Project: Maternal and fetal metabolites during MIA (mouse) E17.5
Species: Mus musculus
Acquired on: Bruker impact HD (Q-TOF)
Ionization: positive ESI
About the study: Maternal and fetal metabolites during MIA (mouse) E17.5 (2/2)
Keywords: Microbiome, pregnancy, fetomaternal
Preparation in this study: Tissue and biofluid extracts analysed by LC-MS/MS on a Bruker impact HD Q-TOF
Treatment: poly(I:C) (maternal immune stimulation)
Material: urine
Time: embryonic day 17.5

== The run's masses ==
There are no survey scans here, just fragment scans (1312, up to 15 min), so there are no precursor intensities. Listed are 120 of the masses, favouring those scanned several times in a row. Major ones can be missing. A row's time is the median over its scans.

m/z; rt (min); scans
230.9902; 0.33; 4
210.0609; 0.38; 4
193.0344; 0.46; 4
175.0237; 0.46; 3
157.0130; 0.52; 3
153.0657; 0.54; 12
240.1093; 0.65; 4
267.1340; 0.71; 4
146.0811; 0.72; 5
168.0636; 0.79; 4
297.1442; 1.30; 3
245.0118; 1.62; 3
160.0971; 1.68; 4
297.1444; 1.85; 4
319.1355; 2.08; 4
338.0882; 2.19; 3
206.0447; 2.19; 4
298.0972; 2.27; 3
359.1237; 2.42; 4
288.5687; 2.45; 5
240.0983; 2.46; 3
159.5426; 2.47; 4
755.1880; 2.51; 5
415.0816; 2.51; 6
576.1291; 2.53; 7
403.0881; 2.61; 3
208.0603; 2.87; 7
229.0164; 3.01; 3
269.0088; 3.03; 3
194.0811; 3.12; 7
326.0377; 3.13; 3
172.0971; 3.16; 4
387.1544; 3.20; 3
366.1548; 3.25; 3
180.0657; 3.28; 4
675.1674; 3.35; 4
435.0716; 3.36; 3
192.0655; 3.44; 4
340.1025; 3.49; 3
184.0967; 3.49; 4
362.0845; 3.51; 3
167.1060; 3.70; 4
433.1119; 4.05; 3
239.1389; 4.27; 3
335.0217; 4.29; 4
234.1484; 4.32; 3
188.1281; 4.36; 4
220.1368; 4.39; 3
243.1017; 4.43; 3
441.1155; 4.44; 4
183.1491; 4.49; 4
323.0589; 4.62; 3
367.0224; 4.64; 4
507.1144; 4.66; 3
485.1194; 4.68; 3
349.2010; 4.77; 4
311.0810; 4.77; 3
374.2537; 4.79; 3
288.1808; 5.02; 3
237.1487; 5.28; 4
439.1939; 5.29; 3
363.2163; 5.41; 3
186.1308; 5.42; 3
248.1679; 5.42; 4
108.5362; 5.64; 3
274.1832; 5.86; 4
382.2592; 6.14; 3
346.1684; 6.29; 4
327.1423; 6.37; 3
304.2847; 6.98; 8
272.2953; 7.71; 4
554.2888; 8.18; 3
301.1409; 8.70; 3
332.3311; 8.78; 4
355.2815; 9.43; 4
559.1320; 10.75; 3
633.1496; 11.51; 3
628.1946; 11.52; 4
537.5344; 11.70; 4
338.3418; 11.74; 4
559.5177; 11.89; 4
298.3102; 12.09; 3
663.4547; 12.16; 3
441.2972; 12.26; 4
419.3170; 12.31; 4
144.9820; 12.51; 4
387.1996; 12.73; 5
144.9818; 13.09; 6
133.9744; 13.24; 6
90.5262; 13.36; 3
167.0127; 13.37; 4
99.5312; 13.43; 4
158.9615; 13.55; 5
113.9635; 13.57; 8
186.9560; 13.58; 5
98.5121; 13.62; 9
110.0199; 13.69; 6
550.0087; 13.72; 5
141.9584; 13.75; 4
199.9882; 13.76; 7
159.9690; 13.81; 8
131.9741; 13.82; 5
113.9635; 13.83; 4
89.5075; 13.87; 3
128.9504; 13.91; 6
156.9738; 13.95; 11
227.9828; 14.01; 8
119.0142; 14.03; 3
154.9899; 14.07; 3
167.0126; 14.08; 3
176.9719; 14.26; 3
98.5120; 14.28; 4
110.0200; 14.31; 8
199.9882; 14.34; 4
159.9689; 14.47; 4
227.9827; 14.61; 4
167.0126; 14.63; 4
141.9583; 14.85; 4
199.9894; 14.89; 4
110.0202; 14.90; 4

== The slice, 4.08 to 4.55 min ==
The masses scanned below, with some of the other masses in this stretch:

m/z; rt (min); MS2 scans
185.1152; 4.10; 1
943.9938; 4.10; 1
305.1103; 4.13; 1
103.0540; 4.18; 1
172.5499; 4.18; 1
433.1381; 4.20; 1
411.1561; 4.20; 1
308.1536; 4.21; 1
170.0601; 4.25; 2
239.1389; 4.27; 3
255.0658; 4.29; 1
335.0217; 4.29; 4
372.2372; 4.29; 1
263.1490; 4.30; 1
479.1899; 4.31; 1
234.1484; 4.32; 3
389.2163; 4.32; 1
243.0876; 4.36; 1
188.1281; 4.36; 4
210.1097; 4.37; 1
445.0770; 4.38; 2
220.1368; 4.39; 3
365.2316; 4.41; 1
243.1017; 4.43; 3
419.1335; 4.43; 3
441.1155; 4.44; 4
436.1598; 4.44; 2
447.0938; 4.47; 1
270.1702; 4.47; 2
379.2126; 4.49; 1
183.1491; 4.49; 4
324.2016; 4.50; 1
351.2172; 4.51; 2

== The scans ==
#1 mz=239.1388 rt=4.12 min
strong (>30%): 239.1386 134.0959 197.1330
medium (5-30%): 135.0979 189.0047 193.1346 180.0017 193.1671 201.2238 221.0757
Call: Tentative composition C12H19N2O3+. Estimated probability 0.85.
Assigned peaks: 134.0959 C9H12N+ (loss of C3H7NO3); 193.1346 C11H17N2O+ (loss of CH2O2); 239.1386 precursor

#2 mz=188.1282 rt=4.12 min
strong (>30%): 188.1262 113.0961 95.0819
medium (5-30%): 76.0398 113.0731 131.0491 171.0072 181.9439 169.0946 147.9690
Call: Neutral losses: C2H5NO2 to 113.0961. No confident formula. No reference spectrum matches.

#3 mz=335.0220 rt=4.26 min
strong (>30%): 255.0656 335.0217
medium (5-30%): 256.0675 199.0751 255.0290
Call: Likely formula C15H10O7S ([M+H]+, ion C15H11O7S+). Estimated probability 0.92. Class: Isoflavonoids. A better scan would help confirm this.
Possible structures for C15H10O7S [M+H]+ (probability): [3-(4-hydroxyphenyl)-4-oxochromen-7-yl] hydrogen sulfate, O=c1c(-c2ccc(O)cc2)coc2cc(OS(=O)(=O)O)ccc12 17%; Daidzein 4'-sulfate, O=c1c(-c2ccc(OS(=O)(=O)O)cc2)coc2cc(O)ccc12 11%; something else 72%
Assigned peaks: 199.0751 C13H11O2+ (loss of C2O5S); 255.0656 C15H11O4+ (loss of SO3); 335.0217 precursor

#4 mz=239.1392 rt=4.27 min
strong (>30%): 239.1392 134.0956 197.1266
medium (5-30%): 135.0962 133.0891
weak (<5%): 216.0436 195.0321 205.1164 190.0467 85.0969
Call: Likely formula C12H18N2O3 ([M+H]+, ion C12H19N2O3+). Estimated probability 0.90. Class: Carboxylic acids and derivatives. A better scan would help confirm this.
Possible structures for C12H18N2O3 [M+H]+ (probability): CC(=O)NC(CCCCn1cccc1)C(=O)O (in silico) 19%; something else 81%
Assigned peaks: 134.0956 C9H12N+ (loss of C3H7NO3); 239.1392 precursor

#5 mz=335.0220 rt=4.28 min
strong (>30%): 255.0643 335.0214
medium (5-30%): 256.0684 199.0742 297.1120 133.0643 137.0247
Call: Likely formula C15H10O7S ([M+H]+, ion C15H11O7S+). Estimated probability 0.92. Class: Isoflavonoids. A better scan would help confirm this.
Possible structures for C15H10O7S [M+H]+ (probability): [3-(4-hydroxyphenyl)-4-oxochromen-7-yl] hydrogen sulfate, O=c1c(-c2ccc(O)cc2)coc2cc(OS(=O)(=O)O)ccc12 17%; Daidzein 4'-sulfate, O=c1c(-c2ccc(OS(=O)(=O)O)cc2)coc2cc(O)ccc12 11%; something else 72%
Assigned peaks: 199.0742 C13H11O2+ (loss of C2O5S); 255.0643 C15H11O4+ (loss of SO3); 335.0214 precursor

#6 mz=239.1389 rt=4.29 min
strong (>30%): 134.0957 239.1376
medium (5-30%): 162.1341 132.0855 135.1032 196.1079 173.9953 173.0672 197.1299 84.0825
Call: Tentative composition C12H19N2O3+. Estimated probability 0.60.
Assigned peaks: 134.0957 C9H12N+ (loss of C3H7NO3); 197.1299 C10H17N2O2+ (loss of C2H2O); 239.1376 precursor

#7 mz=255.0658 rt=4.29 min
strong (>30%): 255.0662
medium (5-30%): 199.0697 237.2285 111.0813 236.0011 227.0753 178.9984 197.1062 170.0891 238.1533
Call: Tentative composition C15H11O4+. A better scan would help confirm this.

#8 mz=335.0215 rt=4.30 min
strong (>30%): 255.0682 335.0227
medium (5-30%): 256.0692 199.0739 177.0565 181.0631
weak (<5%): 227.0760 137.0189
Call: The ion is C15H11O7S+. A better scan would help confirm this. Much of the strong signal is not assigned to this ion.

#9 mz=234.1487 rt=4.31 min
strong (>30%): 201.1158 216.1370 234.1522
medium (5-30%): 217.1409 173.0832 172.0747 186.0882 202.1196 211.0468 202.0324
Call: The ion is C14H20NO2+. A better scan would help confirm this. Estimated probability 0.98.
Assigned peaks: 172.0747 C11H10NO+; 216.1370 C14H18NO+ (loss of H2O)

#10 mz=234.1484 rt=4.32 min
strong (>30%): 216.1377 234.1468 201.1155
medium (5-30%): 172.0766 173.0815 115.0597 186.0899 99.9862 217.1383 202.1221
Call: The ion is C14H20NO2+. A better scan would help confirm this. Estimated probability 0.96.
Assigned peaks: 172.0766 C11H10NO+; 186.0899 C12H12NO+; 202.1221 C13H16NO+ (loss of CH4O); 216.1377 C14H18NO+ (loss of H2O); 234.1468 precursor

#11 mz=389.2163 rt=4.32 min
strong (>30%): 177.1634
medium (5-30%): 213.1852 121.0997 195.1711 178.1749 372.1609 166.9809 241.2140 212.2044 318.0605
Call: Tentative composition C19H33O8+. Estimated probability 0.90.
Assigned peaks: 177.1634 C13H21+; 213.1852 C13H25O2+ (loss of C6H8O6)

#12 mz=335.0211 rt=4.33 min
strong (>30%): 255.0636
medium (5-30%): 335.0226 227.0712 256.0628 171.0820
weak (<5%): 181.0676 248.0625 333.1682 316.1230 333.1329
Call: Tentative composition C15H11O7S+. Estimated probability 0.58.
Assigned peaks: 227.0712 C14H11O3+ (loss of CO4S); 255.0636 C15H11O4+ (loss of SO3); 335.0226 precursor

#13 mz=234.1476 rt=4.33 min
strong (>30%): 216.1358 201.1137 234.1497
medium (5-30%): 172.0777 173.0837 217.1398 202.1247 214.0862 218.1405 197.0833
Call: Tentative composition C14H20NO2+.

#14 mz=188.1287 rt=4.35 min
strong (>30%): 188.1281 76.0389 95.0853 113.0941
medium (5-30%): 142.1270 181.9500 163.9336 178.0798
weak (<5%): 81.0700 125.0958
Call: Likely formula C9H17NO3 ([M+H]+, ion C9H18NO3+). A better scan would help confirm this. Estimated probability 0.88.
Possible structures for C9H17NO3 [M+H]+ (probability): N-Heptanoylglycine, CCCCCCC(=O)NCC(=O)O 35%; something else 65%
Assigned peaks: 76.0389 C2H6NO2+ (loss of C7H12O); 81.0700 C6H9+ (loss of C3H9NO3); 95.0853 C7H11+ (loss of C2H7NO3); 125.0958 C8H13O+ (loss of CH5NO2); 188.1281 precursor

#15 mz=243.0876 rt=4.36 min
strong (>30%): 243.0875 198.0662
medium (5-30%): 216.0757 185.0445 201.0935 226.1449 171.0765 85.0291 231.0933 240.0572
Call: [M+H]+ of C12H10N4O2; best candidate, uncertain: lumichrome, Cc1cc2nc3[nH]c(=O)[nH]c(=O)c3nc2cc1C. Estimated probability 0.57. Class: Pteridines and derivatives.
Possible structures for C12H10N4O2 [M+H]+ (probability): lumichrome, Cc1cc2nc3[nH]c(=O)[nH]c(=O)c3nc2cc1C 57%; something else 43%
Assigned peaks: 85.0291 C4H5O2+ (loss of C8H6N4); 185.0445 C9H5N4O+ (loss of C3H6O); 198.0662 C11H8N3O+ (loss of CH3NO); 216.0757 C11H10N3O2+ (loss of HCN); 243.0875 precursor

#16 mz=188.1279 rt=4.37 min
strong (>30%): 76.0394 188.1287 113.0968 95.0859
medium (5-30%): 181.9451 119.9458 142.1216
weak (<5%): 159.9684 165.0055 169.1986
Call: Likely formula C9H17NO3 ([M+H]+, ion C9H18NO3+). Estimated probability 0.95. Class: Carboxylic acids and derivatives.
Possible structures for C9H17NO3 [M+H]+ (probability): N-Heptanoylglycine, CCCCCCC(=O)NCC(=O)O 8%; 4-methylhexanoylglycine, CCC(C)CCC(=O)NCC(=O)O 3%; something else 89%
Assigned peaks: 76.0394 C2H6NO2+ (loss of C7H12O); 95.0859 C7H11+ (loss of C2H7NO3); 113.0968 C7H13O+ (loss of C2H5NO2); 142.1216 C8H16NO+ (loss of CH2O2); 188.1287 precursor

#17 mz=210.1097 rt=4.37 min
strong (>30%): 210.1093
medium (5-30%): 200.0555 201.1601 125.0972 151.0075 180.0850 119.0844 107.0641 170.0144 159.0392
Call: Appears at about the same time as scan 14, and the two masses fit one molecule, C9H17NO3, as [M+H]+ there and [M+Na]+ here. That would make the ion C9H17NNaO3+.

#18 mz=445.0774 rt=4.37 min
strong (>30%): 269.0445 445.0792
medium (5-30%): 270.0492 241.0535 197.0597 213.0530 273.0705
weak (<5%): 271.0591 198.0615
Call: Likely formula C21H16O11 ([M+H]+, ion C21H17O11+). Estimated probability 0.85.
Possible structures for C21H16O11 [M+H]+ (probability): O=C(O)C1OC(Oc2ccc3c(c2)oc(=O)c2c4ccc(O)cc4oc32)C(O)C(O)C1O (in silico) 6%; O=C(O)C1OC(Oc2ccc3c(c2)oc2c4ccc(O)cc4oc(=O)c32)C(O)C(O)C1O (in silico) 5%; something else 89%
Assigned peaks: 197.0597 C13H9O2+; 213.0530 C13H9O3+; 269.0445 C15H9O5+ (loss of C6H8O6); 271.0591 C15H11O5+ (loss of C6H6O6); 445.0792 precursor

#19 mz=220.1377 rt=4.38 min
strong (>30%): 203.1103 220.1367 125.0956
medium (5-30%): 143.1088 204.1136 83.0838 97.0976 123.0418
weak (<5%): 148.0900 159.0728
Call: Tentative composition C10H22NO2S+. A better scan would help confirm this. Estimated probability 0.69.
Assigned peaks: 125.0956 C8H13O+; 203.1103 C10H19O2S+ (loss of NH3); 220.1367 precursor

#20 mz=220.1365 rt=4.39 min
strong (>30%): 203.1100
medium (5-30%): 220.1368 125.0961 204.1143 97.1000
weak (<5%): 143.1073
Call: Tentative composition C10H22NO2S+. Estimated probability 0.71.
Assigned peaks: 97.1000 C7H13+ (loss of C3H9NO2S); 125.0961 C8H13O+; 143.1073 C8H15O2+ (loss of C2H7NS); 203.1100 C10H19O2S+ (loss of NH3); 220.1368 precursor

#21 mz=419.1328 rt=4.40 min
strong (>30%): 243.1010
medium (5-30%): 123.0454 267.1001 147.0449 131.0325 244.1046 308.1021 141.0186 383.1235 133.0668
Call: Likely formula C21H22O9 ([M+H]+, ion C21H23O9+). Estimated probability 0.71.
Assigned peaks: 123.0454 C7H7O2+; 141.0186 C6H5O4+; 147.0449 C9H7O2+; 243.1010 C15H15O3+ (loss of C6H8O6); 267.1001 C17H15O3+ (loss of C4H8O6)

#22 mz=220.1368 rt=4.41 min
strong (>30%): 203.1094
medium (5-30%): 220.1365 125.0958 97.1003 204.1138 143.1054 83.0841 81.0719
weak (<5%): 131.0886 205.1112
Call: Tentative composition C10H22NO2S+. A better scan would help confirm this. Estimated probability 0.70.
Assigned peaks: 97.1003 C7H13+ (loss of C3H9NO2S); 125.0958 C8H13O+; 131.0886 C7H15S+ (loss of C3H7NO2); 143.1054 C8H15O2+ (loss of C2H7NS); 203.1094 C10H19O2S+ (loss of NH3); 220.1365 precursor

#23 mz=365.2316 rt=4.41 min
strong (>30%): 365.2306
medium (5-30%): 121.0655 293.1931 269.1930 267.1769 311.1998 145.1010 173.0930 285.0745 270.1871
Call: Likely formula C21H32O5 ([M+H]+, ion C21H33O5+).

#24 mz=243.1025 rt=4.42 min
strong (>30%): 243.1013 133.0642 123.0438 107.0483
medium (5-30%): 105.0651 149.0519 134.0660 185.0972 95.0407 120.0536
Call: The ion is C15H15O3+. A better scan would help confirm this. Estimated probability 0.98.
Possible structures for C15H14O3 [M+H]+ (probability): Equol, Oc1ccc(C2COc3cc(O)ccc3C2)cc1 11%; 7,4'-Dihydroxyflavan, Oc1ccc(C2CCc3ccc(O)cc3O2)cc1 4%; 2-(3-hydroxyphenyl)-3,4-dihydro-2H-chromen-7-ol, Oc1cccc(C2CCc3ccc(O)cc3O2)c1 3%; something else 82%
Assigned peaks: 107.0483 C7H7O+ (loss of C8H8O2); 123.0438 C7H7O2+ (loss of C8H8O); 133.0642 C9H9O+ (loss of C6H6O2); 185.0972 C13H13O+ (loss of C2H2O2); 243.1013 precursor

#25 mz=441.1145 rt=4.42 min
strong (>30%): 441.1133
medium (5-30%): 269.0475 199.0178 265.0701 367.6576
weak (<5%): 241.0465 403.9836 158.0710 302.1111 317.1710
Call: Elutes with scan 21, and together they fit one molecule, C21H22O9, as [M+H]+ there and [M+Na]+ here. The ion is then C21H22NaO9+.

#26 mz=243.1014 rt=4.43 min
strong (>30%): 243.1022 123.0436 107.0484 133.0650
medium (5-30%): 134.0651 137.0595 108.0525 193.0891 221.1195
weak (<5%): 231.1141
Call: The ion is C15H15O3+. Estimated probability 1.00. Class: Isoflavonoids. May be an in-source fragment.
Assigned peaks: 107.0484 C7H7O+ (loss of C8H8O2); 123.0436 C7H7O2+ (loss of C8H8O); 133.0650 C9H9O+ (loss of C6H6O2); 137.0595 C8H9O2+ (loss of C7H6O); 243.1022 precursor

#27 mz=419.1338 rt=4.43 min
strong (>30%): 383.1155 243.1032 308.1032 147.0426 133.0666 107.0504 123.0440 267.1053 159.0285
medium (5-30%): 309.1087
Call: Likely formula C21H22O9 ([M+H]+, ion C21H23O9+). Estimated probability 0.86.
Possible structures for C21H22O9 [M+H]+ (probability): Equol 7-O-glucuronide, O=C(O)C1OC(Oc2ccc3c(c2)OCC(c2ccc(O)cc2)C3)C(O)C(O)C1O 18%; Equol 4'-O-glucuronide, O=C(O)C1OC(Oc2ccc(C3COc4cc(O)ccc4C3)cc2)C(O)C(O)C1O 3%; something else 79%
Assigned peaks: 107.0504 C7H7O+; 123.0440 C7H7O2+; 159.0285 C6H7O5+; 243.1032 C15H15O3+ (loss of C6H8O6); 383.1155 C21H19O7+ (loss of 2 H2O)

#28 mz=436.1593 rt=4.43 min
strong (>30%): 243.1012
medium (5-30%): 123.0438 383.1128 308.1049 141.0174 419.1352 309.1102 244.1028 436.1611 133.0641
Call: Elutes with scan 21, and together they fit one molecule, C21H22O9, as [M+H]+ there and [M+NH4]+ here. That would make the ion C21H26NO9+.
Possible structures for C21H22O9 [M+NH4]+ (probability): Equol 7-O-glucuronide, O=C(O)C1OC(Oc2ccc3c(c2)OCC(c2ccc(O)cc2)C3)C(O)C(O)C1O 26%; Equol 4'-O-glucuronide, O=C(O)C1OC(Oc2ccc(C3COc4cc(O)ccc4C3)cc2)C(O)C(O)C1O 9%; something else 65%
Assigned peaks: 123.0438 C7H7O2+; 133.0641 C9H9O+; 141.0174 C6H5O4+; 243.1012 C15H15O3+ (loss of C6H11NO6); 309.1102 C19H17O4+; 383.1128 C21H19O7+ (loss of 2 H2O + NH3); 419.1352 C21H23O9+ (loss of NH3); 436.1611 precursor

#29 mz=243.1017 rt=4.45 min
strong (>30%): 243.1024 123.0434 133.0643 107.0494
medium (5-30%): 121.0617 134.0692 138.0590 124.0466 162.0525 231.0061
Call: The ion is C15H15O3+. A better scan would help confirm this. Estimated probability 0.98.
Assigned peaks: 107.0494 C7H7O+ (loss of C8H8O2); 123.0434 C7H7O2+ (loss of C8H8O); 133.0643 C9H9O+ (loss of C6H6O2); 243.1024 precursor

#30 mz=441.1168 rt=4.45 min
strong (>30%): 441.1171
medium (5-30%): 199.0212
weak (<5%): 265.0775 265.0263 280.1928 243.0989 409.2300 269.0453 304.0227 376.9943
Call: Appears at about the same time as scan 21, and the two masses fit one molecule, C21H22O9, as [M+H]+ there and [M+Na]+ here. That would make the ion C21H22NaO9+.
Assigned peaks: 199.0212 C6H8NaO6+; 243.0989 C13H16NaO3+ (loss of C8H6O6); 269.0453 C15H9O5+ (loss of C6H13NaO4); 441.1171 precursor

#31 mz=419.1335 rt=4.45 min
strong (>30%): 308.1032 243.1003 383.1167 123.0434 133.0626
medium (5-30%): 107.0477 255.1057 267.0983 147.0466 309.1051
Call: Tentative composition C21H23O9+. A better scan would help confirm this.

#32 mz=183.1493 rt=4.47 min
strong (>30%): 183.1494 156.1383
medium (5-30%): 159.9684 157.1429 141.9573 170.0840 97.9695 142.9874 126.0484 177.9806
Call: Likely formula C10H18N2O ([M+H]+, ion C10H19N2O+). A better scan would help confirm this. Estimated probability 0.86.
Assigned peaks: 156.1383 C9H18NO+ (loss of HCN); 183.1494 precursor

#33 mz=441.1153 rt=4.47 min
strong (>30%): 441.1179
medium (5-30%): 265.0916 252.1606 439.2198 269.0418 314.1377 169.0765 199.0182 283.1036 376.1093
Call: Appears at about the same time as scan 21, and together they fit one molecule, C21H22O9, as [M+H]+ there and [M+Na]+ here. That would make the ion C21H22NaO9+.

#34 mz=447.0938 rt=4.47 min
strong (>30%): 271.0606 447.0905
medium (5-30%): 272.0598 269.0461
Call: Tentative composition C21H19O11+. Estimated probability 0.87. Class: Flavonoids.
Possible structures for C21H18O11 [M+H]+ (probability): apigenin-7-O-glucuronide, O=C(O)C1OC(Oc2cc(O)c3c(=O)cc(-c4ccc(O)cc4)oc3c2)C(O)C(O)C1O 19%; O=C(O)C1C(O)OC(Oc2cc3oc(-c4ccccc4)cc(=O)c3c(O)c2O)C(O)C1O 4%; something else 77%
Assigned peaks: 269.0461 C15H9O5+ (loss of C6H10O6); 271.0606 C15H11O5+ (loss of C6H8O6); 447.0905 precursor

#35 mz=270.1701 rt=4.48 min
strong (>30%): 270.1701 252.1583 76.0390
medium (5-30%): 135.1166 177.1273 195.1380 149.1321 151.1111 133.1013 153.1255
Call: Likely formula C14H23NO4 ([M+H]+, ion C14H24NO4+). Estimated probability 0.85. Class: Carboxylic acids and derivatives.
Assigned peaks: 76.0390 C2H6NO2+ (loss of C12H18O2); 133.1013 C10H13+ (loss of C4H11NO4); 135.1166 C10H15+ (loss of C4H9NO4); 149.1321 C11H17+ (loss of C3H7NO4); 151.1111 C10H15O+ (loss of C4H9NO3); 177.1273 C12H17O+ (loss of C2H7NO3); 195.1380 C12H19O2+ (loss of C2H5NO2); 252.1583 C14H22NO3+ (loss of H2O); 270.1701 precursor

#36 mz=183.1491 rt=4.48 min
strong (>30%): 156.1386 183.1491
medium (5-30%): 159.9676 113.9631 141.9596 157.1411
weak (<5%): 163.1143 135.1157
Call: Likely formula C10H18N2O ([M+H]+, ion C10H19N2O+). A better scan would help confirm this. Estimated probability 0.86.
Assigned peaks: 156.1386 C9H18NO+ (loss of HCN); 183.1491 precursor

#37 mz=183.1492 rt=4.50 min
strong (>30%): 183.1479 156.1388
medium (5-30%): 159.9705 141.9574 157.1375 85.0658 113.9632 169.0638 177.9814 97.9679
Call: Likely formula C10H18N2O ([M+H]+, ion C10H19N2O+). A better scan would help confirm this. Estimated probability 0.86.
Assigned peaks: 85.0658 C5H9O+ (loss of C5H10N2); 156.1388 C9H18NO+ (loss of HCN); 183.1479 precursor

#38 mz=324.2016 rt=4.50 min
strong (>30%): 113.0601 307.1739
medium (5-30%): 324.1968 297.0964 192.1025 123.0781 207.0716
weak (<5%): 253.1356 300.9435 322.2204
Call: Neutral losses: NH3 to 307.1739. Candidate ion formulas, none certain: C14H30NO7+, score 0.50; C18H30NO2S+, score 0.13. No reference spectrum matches.

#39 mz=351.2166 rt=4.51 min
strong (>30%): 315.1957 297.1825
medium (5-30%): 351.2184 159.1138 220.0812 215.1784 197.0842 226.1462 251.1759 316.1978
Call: Likely formula C20H30O5 ([M+H]+, ion C20H31O5+). Estimated probability 0.76.
Assigned peaks: 215.1784 C16H23+ (loss of C4H8O5); 297.1825 C20H25O2+ (loss of 3 H2O); 315.1957 C20H27O3+ (loss of 2 H2O); 351.2184 precursor

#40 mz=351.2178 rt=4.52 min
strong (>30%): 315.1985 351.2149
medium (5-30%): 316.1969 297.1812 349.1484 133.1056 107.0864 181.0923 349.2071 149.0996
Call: The ion is C20H31O5+.

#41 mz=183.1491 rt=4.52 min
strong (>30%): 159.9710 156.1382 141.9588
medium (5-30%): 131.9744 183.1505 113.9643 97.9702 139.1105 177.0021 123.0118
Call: Likely formula C10H18N2O ([M+H]+, ion C10H19N2O+). Much of the strong signal is not assigned to this ion.

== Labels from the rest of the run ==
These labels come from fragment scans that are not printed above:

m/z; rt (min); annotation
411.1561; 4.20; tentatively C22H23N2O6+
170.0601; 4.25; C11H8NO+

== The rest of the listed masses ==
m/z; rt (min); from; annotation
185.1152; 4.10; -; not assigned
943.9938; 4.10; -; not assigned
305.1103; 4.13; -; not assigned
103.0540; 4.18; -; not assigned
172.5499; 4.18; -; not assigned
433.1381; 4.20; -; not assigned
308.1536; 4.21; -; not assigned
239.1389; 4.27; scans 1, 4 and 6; probably C12H18N2O3 [M+H]+
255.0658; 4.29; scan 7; tentatively C15H11O4+
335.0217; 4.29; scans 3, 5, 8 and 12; probably C15H10O7S [M+H]+
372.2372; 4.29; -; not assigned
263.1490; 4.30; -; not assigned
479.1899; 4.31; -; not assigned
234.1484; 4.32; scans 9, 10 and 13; probably C14H20NO2+
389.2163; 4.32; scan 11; tentatively C19H33O8+
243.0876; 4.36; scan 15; tentatively lumichrome, C12H10N4O2 [M+H]+
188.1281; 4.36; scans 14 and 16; probably C9H17NO3 [M+H]+
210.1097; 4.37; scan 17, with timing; probably [M+Na]+ of the molecule that gives 188.1281 (C9H17NO3)
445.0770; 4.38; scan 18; probably C21H16O11 [M+H]+
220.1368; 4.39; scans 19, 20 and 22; tentatively C10H22NO2S+
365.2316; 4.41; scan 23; probably C21H32O5 [M+H]+
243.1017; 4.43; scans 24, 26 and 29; probably C15H15O3+
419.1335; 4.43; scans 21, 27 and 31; probably C21H22O9 [M+H]+
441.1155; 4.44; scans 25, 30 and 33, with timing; probably [M+Na]+ of the molecule that gives 419.1335 (C21H22O9)
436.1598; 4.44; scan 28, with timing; probably [M+NH4]+ of the molecule that gives 419.1335 (C21H22O9)
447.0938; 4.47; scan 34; tentatively C21H19O11+
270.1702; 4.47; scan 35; probably C14H23NO4 [M+H]+
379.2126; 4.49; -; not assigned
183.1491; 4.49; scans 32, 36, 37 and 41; probably C10H18N2O [M+H]+
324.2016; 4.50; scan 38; not assigned
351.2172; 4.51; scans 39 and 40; probably C20H30O5 [M+H]+

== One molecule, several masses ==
- At 4.36 min, 2 masses probably come from one molecule, C9H17NO3: 188.1281 [M+H]+ and 210.1097 [M+Na]+.
- At 4.43 min, 3 masses probably come from one molecule, C21H22O9: 419.1335 [M+H]+, 441.1155 [M+Na]+ and 436.1598 [M+NH4]+.